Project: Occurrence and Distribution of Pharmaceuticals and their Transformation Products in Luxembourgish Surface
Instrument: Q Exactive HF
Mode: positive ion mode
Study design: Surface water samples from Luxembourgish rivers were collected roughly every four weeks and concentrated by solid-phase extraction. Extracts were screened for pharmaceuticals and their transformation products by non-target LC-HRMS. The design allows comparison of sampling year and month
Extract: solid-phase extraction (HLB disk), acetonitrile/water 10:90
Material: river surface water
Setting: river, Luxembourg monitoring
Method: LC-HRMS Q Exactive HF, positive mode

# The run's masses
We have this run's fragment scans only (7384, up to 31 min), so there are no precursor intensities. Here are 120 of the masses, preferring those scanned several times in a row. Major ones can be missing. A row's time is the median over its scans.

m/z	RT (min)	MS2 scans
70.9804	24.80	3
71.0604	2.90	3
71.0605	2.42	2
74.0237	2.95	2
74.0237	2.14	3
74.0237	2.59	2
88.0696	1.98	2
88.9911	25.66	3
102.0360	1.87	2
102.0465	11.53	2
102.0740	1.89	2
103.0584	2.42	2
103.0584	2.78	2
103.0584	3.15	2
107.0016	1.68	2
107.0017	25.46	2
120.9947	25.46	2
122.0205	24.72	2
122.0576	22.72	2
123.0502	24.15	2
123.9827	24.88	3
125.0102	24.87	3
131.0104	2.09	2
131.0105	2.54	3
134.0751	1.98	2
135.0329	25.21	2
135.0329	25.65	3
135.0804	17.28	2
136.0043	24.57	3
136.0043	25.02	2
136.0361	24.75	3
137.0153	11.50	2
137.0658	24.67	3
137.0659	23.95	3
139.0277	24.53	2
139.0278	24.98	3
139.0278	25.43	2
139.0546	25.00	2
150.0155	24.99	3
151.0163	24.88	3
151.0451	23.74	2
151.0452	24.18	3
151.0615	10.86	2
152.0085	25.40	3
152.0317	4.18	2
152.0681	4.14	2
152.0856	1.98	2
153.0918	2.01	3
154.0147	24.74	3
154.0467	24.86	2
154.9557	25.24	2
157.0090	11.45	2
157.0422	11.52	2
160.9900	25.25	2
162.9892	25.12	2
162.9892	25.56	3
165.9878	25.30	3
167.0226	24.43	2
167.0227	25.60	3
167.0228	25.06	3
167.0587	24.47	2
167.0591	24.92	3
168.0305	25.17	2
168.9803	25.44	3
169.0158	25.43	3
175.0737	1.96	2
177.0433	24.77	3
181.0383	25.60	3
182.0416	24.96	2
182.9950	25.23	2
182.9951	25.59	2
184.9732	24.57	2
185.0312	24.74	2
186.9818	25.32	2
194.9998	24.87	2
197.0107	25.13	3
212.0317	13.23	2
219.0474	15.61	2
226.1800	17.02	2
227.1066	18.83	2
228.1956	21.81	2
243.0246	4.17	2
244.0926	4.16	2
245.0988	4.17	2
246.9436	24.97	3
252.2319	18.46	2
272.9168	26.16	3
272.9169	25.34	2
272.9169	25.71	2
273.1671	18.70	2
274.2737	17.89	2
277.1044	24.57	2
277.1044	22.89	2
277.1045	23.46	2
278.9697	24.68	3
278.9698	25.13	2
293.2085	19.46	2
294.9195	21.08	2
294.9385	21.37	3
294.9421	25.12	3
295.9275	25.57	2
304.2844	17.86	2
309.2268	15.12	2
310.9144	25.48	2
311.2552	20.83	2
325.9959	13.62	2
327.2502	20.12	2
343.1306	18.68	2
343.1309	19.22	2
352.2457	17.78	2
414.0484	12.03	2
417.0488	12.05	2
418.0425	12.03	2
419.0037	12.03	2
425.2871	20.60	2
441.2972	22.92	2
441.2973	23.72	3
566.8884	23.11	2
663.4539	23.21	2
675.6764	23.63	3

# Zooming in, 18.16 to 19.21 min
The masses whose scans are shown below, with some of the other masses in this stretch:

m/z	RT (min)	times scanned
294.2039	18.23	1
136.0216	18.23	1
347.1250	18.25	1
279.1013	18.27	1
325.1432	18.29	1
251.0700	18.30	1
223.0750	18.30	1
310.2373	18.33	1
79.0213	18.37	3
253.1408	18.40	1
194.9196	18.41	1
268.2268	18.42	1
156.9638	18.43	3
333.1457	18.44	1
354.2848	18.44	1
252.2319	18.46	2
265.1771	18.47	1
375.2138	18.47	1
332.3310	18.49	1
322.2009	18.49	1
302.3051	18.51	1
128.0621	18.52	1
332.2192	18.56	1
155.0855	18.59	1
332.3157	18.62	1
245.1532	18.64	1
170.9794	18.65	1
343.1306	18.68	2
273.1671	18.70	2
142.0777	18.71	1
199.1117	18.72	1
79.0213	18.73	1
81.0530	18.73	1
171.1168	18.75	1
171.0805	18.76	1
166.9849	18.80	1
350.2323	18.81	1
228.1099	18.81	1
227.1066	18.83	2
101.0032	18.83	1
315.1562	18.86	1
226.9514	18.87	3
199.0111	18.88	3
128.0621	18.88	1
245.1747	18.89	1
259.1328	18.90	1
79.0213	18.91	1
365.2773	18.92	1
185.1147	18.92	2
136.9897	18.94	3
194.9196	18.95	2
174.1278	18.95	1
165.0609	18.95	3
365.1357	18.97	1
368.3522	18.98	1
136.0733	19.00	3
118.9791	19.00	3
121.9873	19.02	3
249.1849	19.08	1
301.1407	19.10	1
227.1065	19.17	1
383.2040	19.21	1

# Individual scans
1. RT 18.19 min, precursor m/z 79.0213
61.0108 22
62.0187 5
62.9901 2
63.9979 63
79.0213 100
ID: Best structure, with high confidence: Dimethyl sulfoxide, C[S+](C)[O-] (C2H6OS, [M+H]+). Confidence 0.90.
Peak assignments: m/z 61.0108 C2H5S+ (H2O lost) | m/z 79.0213 C2H7OS+ (precursor)
Possible structures for C2H6OS [M+H]+ (probability): 90% Dimethyl sulfoxide, C[S+](C)[O-] | 10% something else

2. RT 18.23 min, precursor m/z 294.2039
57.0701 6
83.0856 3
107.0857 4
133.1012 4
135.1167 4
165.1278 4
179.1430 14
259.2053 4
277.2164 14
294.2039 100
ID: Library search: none. No confident formula. Low-mass fragments fit 83.0856 C6H11+, 57.0701 C4H9+.

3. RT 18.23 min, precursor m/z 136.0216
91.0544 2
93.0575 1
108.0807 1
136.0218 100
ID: Ion formula C7H6NS+; adduct and structure open.

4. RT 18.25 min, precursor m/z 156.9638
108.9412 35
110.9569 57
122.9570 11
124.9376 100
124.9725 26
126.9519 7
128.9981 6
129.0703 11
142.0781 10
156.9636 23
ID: Likely inorganic or metal-containing ion. Confidence 0.80.

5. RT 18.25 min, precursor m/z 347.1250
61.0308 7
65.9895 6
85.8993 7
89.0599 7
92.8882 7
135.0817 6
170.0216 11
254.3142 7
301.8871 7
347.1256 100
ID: Ion formula C20H20NaO4+; adduct and structure open. Another ion of the same compound would help confirm this.

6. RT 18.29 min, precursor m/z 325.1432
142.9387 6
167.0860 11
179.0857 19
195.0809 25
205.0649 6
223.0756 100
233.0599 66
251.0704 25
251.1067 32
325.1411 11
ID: C20H21O4+; most likely C20H20O4 as [M+H]+. No structure assigned. Confidence 0.97.
Peak assignments: m/z 167.0860 C13H11+ | m/z 179.0857 C14H11+ | m/z 195.0809 C14H11O+ | m/z 205.0649 C15H9O+ | m/z 223.0756 C15H11O2+ | m/z 251.0704 C16H11O3+ (C4H10O lost) | m/z 251.1067 C17H15O2+ (C3H6O2 lost) | m/z 325.1411 C20H21O4+ (precursor)
Possible structures for C20H20O4 [M+H]+ (probability): 34% diethyl (E)-2,3-diphenylbut-2-enedioate, CCOC(=O)C(=C(C(=O)OCC)c1ccccc1)c1ccccc1 | 66% something else

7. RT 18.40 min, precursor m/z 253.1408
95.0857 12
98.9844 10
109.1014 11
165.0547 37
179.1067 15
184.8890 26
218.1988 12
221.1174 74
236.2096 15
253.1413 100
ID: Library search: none. No confident formula. Low-mass fragments fit 109.1014 C8H13+, 95.0857 C7H11+.

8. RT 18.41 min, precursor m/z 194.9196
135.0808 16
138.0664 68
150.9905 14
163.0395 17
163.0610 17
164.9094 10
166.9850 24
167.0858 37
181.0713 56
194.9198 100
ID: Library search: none. No confident formula. Losses from the precursor: CH2O to 164.9094.

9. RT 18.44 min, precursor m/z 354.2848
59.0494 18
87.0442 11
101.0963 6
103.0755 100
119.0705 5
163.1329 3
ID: C17H40NO6+; most likely C17H36O6 as [M+NH4]+. No structure assigned. Confidence 0.95. Likely class: Organooxygen compounds.
Peak assignments: m/z 59.0494 C3H7O+ | m/z 87.0442 C4H7O2+ | m/z 101.0963 C6H13O+ | m/z 103.0755 C5H11O2+ | m/z 119.0705 C5H11O3+
Possible structures for C17H36O6 [M+NH4]+ (probability): 42% CCCCOCCOCCOCOCCOCCOCCCC | 58% something else

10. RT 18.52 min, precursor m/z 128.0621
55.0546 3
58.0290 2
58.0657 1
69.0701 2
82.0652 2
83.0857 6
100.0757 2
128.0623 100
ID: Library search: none. No confident formula.

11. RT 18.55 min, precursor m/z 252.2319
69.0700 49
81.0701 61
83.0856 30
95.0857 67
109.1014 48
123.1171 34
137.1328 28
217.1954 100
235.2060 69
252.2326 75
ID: Ion formula C16H30NO+; adduct and structure open. Confidence 1.00.
Peak assignments: m/z 69.0700 C5H9+ | m/z 81.0701 C6H9+ | m/z 83.0856 C6H11+ | m/z 95.0857 C7H11+ | m/z 109.1014 C8H13+ | m/z 123.1171 C9H15+ | m/z 137.1328 C10H17+ | m/z 217.1954 C16H25+ (H2O + NH3 lost) | m/z 235.2060 C16H27O+ (NH3 lost) | m/z 252.2326 C16H30NO+ (precursor)

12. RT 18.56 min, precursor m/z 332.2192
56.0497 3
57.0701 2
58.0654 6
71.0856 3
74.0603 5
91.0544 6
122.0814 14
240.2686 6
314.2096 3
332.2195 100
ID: Ion formula C18H31NNaO3+; adduct and structure open. Another ion of the same compound would help confirm this. Confidence 0.93.
Peak assignments: m/z 56.0497 C3H6N+ | m/z 57.0701 C4H9+ | m/z 58.0654 C3H8N+ | m/z 71.0856 C5H11+ | m/z 74.0603 C3H8NO+ | m/z 91.0544 C7H7+ | m/z 122.0814 C4H12NO3+ | m/z 314.2096 C18H29NNaO2+ (H2O lost) | m/z 332.2195 C18H31NNaO3+ (precursor)

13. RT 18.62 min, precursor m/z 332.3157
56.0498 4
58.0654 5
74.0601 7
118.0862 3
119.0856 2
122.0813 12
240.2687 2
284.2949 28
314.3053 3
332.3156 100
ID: Ion formula C19H42NO3+; adduct and structure open. Confidence 0.97.
Peak assignments: m/z 56.0498 C3H6N+ | m/z 58.0654 C3H8N+ | m/z 74.0601 C3H8NO+ | m/z 118.0862 C5H12NO2+ | m/z 119.0856 C9H11+ | m/z 122.0813 C4H12NO3+ | m/z 240.2687 C16H34N+ (C3H8O3 lost) | m/z 284.2949 C18H38NO+ (CH4O2 lost) | m/z 314.3053 C19H40NO2+ (H2O lost) | m/z 332.3156 C19H42NO3+ (precursor)
Possible structures for C19H42NO3 [M]+ (probability): 14% CCCCCCCCCCCCCCC[N+](O)(CCO)CCO (in silico) | 86% something else

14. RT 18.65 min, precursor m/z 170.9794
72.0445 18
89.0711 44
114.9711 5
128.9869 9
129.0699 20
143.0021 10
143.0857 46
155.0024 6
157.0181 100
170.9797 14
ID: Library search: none. No confident formula.

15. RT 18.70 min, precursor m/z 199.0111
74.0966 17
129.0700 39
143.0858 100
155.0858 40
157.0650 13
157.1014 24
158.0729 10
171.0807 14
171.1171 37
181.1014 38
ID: Probably not a sample metabolite as such: nickel adduct ion, NiC4H13O5+. This scan alone may not settle the call. Confidence 0.72.

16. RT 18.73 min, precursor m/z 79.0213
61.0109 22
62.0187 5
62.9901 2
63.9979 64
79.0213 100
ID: Best structure, with high confidence: Dimethyl sulfoxide, C[S+](C)[O-] (C2H6OS, [M+H]+). Confidence 0.90.
Peak assignments: m/z 61.0109 C2H5S+ (H2O lost) | m/z 79.0213 C2H7OS+ (precursor)
Possible structures for C2H6OS [M+H]+ (probability): 90% Dimethyl sulfoxide, C[S+](C)[O-] | 10% something else

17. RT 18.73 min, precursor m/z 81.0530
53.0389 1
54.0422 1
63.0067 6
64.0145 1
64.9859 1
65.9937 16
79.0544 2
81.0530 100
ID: Ion formula probably C5H6N+. What was isolated is the M+1 isotope of that ion.

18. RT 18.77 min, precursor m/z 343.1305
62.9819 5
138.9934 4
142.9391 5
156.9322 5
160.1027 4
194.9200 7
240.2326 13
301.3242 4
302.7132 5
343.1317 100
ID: Ion formula C18H24KO4+; adduct and structure open. Another ion of the same compound would help confirm this.

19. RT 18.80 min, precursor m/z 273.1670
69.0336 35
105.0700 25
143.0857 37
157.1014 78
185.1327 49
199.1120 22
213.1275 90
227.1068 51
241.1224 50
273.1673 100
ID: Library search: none. No confident formula. Low-mass fragments fit 157.1014 C12H13+, 143.0857 C11H11+, 105.0700 C8H9+.

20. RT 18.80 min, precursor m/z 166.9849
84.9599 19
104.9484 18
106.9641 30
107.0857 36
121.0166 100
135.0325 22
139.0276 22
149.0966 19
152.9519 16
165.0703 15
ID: Likely inorganic or metal-containing ion. This scan alone may not settle the call. Confidence 0.78.

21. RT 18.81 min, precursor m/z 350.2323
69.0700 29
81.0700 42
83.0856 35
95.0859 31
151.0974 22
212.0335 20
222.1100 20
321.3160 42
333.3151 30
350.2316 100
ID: Ion formula probably C20H32NO4+. Confidence 0.70.
Peak assignments: m/z 69.0700 C5H9+ | m/z 81.0700 C6H9+ | m/z 83.0856 C6H11+ | m/z 95.0859 C7H11+ | m/z 151.0974 C6H15O4+ | m/z 350.2316 C20H32NO4+ (precursor)

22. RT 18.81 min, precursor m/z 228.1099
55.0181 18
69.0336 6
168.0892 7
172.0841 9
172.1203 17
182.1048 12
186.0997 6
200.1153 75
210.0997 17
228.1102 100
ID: Ion formula C15H15O2+; adduct and structure open. What was isolated is the M+1 isotope of that ion.

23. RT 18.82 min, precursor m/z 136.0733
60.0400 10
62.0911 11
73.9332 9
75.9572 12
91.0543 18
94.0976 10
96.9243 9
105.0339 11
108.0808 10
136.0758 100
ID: Ion formula probably C6H11NNaO+. Another ion of the same compound would help confirm this.

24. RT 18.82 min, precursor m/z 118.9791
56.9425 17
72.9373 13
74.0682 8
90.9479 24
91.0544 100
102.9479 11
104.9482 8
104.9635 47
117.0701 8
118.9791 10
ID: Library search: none. No confident formula. Losses from the precursor: C2H4 to 90.9479, C2H6O to 72.9373.

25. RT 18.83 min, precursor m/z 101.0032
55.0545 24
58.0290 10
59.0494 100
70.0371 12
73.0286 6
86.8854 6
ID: Ion formula C2H6NaOS+; adduct and structure open. Another ion of the same compound would help confirm this.

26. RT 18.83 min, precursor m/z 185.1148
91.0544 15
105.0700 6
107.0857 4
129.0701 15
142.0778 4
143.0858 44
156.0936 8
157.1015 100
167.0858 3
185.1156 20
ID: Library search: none. No confident formula.

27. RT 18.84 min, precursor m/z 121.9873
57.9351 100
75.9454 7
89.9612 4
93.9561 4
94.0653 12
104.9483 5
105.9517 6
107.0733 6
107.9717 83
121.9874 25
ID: Likely inorganic or metal-containing ion. Confidence 0.80.

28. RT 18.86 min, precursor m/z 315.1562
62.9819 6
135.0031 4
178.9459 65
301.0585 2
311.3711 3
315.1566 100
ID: Ion formula probably C17H24NaO4+. This scan alone may not settle the call.

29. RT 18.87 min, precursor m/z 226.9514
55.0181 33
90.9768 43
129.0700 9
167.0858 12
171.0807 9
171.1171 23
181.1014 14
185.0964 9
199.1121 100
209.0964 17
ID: Likely salt cluster ion. This scan alone may not settle the call. Confidence 0.95.

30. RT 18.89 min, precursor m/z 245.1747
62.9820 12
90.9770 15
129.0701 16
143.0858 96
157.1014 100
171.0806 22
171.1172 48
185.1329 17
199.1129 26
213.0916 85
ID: Ion formula probably C13H25O4+. This scan alone may not settle the call.

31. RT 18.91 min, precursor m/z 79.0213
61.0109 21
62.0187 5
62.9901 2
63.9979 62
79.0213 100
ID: Best structure, with high confidence: Dimethyl sulfoxide, C[S+](C)[O-] (C2H6OS, [M+H]+). Confidence 0.90.
Peak assignments: m/z 61.0109 C2H5S+ (H2O lost) | m/z 79.0213 C2H7OS+ (precursor)
Possible structures for C2H6OS [M+H]+ (probability): 90% Dimethyl sulfoxide, C[S+](C)[O-] | 10% something else

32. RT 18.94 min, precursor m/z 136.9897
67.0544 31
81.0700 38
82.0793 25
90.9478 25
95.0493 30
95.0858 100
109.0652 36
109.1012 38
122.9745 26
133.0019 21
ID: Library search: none. No confident formula. Losses from the precursor: C2H6O to 90.9478.

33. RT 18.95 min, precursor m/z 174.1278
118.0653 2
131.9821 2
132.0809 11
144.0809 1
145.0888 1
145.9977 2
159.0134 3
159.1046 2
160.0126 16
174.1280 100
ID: C12H16N+; most likely C12H15N as [M+H]+. No structure assigned.

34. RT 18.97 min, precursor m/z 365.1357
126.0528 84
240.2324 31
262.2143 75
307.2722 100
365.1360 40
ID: Ion formula probably C20H22NaO5+. Another ion of the same compound would help confirm this. Much of the strong signal is not assigned to this ion.

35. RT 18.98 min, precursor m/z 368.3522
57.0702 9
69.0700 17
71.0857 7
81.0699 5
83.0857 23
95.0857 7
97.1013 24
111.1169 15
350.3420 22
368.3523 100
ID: Ion formula C23H46NO2+; adduct and structure open. Confidence 0.99.
Peak assignments: m/z 57.0702 C4H9+ | m/z 69.0700 C5H9+ | m/z 71.0857 C5H11+ | m/z 81.0699 C6H9+ | m/z 83.0857 C6H11+ | m/z 95.0857 C7H11+ | m/z 97.1013 C7H13+ | m/z 111.1169 C8H15+ | m/z 350.3420 C23H44NO+ (H2O lost) | m/z 368.3523 C23H46NO2+ (precursor)

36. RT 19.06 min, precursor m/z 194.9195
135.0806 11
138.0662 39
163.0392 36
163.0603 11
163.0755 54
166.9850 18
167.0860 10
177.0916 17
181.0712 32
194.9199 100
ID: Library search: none. No confident formula.

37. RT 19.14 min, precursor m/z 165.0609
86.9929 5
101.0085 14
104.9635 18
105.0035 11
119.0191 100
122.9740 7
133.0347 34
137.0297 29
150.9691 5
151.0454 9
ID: Probably not a sample metabolite as such: magnesium adduct ion, MgC4H13O5+. This scan alone may not settle the call. Confidence 0.78.

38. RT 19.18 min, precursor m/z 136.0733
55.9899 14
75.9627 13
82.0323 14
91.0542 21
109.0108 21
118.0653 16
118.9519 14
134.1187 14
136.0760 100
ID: Ion formula probably C6H11NNaO+. Another ion of the same compound would help confirm this.

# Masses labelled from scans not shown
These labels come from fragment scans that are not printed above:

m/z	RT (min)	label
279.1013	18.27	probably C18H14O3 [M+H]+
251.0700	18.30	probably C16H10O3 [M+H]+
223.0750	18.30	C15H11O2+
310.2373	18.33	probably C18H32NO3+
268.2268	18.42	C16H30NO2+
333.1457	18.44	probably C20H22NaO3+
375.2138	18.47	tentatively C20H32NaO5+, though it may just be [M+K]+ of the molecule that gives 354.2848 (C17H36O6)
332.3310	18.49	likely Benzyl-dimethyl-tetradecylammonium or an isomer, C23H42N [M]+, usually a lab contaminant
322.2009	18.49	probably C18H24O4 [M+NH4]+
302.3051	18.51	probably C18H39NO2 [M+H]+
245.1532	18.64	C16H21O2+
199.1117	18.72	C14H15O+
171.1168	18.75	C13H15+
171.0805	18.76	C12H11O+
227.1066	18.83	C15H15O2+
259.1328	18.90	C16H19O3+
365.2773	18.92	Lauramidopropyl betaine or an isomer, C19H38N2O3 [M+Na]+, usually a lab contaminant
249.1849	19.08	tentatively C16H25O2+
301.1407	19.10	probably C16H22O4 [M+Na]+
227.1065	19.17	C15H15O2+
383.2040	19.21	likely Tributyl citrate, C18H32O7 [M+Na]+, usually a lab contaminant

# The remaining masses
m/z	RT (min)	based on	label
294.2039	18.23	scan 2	not assigned
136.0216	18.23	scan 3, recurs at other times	probably C7H6NS+ (perhaps background, or a peak's tail)
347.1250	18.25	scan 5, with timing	probably [M+Na]+ of the molecule that gives 325.1432 (C20H20O4)
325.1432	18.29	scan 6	probably C20H20O4 [M+H]+
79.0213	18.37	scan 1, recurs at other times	Dimethyl sulfoxide, C2H6OS [M+H]+, usually a lab contaminant (perhaps background, or a peak's tail)
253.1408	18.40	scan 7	not assigned
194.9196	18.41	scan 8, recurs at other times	not assigned (perhaps background, or a peak's tail)
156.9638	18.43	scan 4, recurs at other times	probably an inorganic or metal-containing ion (perhaps background, or a peak's tail)
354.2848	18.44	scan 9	probably C17H36O6 [M+NH4]+
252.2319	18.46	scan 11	C16H30NO+
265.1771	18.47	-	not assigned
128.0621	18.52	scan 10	not assigned
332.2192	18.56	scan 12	probably C18H31NNaO3+
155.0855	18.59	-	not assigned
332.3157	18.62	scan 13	C19H42NO3+
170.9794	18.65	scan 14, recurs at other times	not assigned (perhaps background, or a peak's tail)
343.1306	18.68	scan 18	probably C18H24KO4+
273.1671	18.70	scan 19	not assigned
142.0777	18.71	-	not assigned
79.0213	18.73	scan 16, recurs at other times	Dimethyl sulfoxide, C2H6OS [M+H]+, usually a lab contaminant (perhaps background, or a peak's tail)
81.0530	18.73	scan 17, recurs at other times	perhaps an isotope peak of C5H6N+ (perhaps background, or a peak's tail)
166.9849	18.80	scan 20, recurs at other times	probably an inorganic or metal-containing ion (perhaps background, or a peak's tail)
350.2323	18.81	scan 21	tentatively C20H32NO4+
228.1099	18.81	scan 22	perhaps an isotope peak of C15H15O2+
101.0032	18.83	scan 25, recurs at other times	probably C2H6NaOS+ (perhaps background, or a peak's tail)
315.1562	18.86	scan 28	tentatively C17H24NaO4+
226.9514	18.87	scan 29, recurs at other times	probably a salt cluster ion (perhaps background, or a peak's tail)
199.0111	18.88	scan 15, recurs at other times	probably a nickel adduct ion (perhaps background, or a peak's tail)
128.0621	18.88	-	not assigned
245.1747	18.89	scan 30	tentatively C13H25O4+
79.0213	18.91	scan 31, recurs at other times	Dimethyl sulfoxide, C2H6OS [M+H]+, usually a lab contaminant (perhaps background, or a peak's tail)
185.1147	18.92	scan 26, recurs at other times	not assigned (perhaps background, or a peak's tail)
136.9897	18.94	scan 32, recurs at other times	not assigned (perhaps background, or a peak's tail)
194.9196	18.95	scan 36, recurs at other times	not assigned (perhaps background, or a peak's tail)
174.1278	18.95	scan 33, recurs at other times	probably C12H15N [M+H]+ (perhaps background, or a peak's tail)
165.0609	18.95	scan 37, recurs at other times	probably a magnesium adduct ion (perhaps background, or a peak's tail)
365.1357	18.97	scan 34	tentatively C20H22NaO5+ (the spectrum may be mixed)
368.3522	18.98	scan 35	C23H46NO2+
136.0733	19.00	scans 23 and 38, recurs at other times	tentatively C6H11NNaO+ (perhaps background, or a peak's tail)
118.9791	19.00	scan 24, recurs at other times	not assigned (perhaps background, or a peak's tail)
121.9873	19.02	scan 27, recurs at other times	probably an inorganic or metal-containing ion (perhaps background, or a peak's tail)

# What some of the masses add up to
- At 18.29 min, 2 masses probably come from one molecule, C20H20O4: 325.1432 [M+H]+ and 347.1250 [M+Na]+.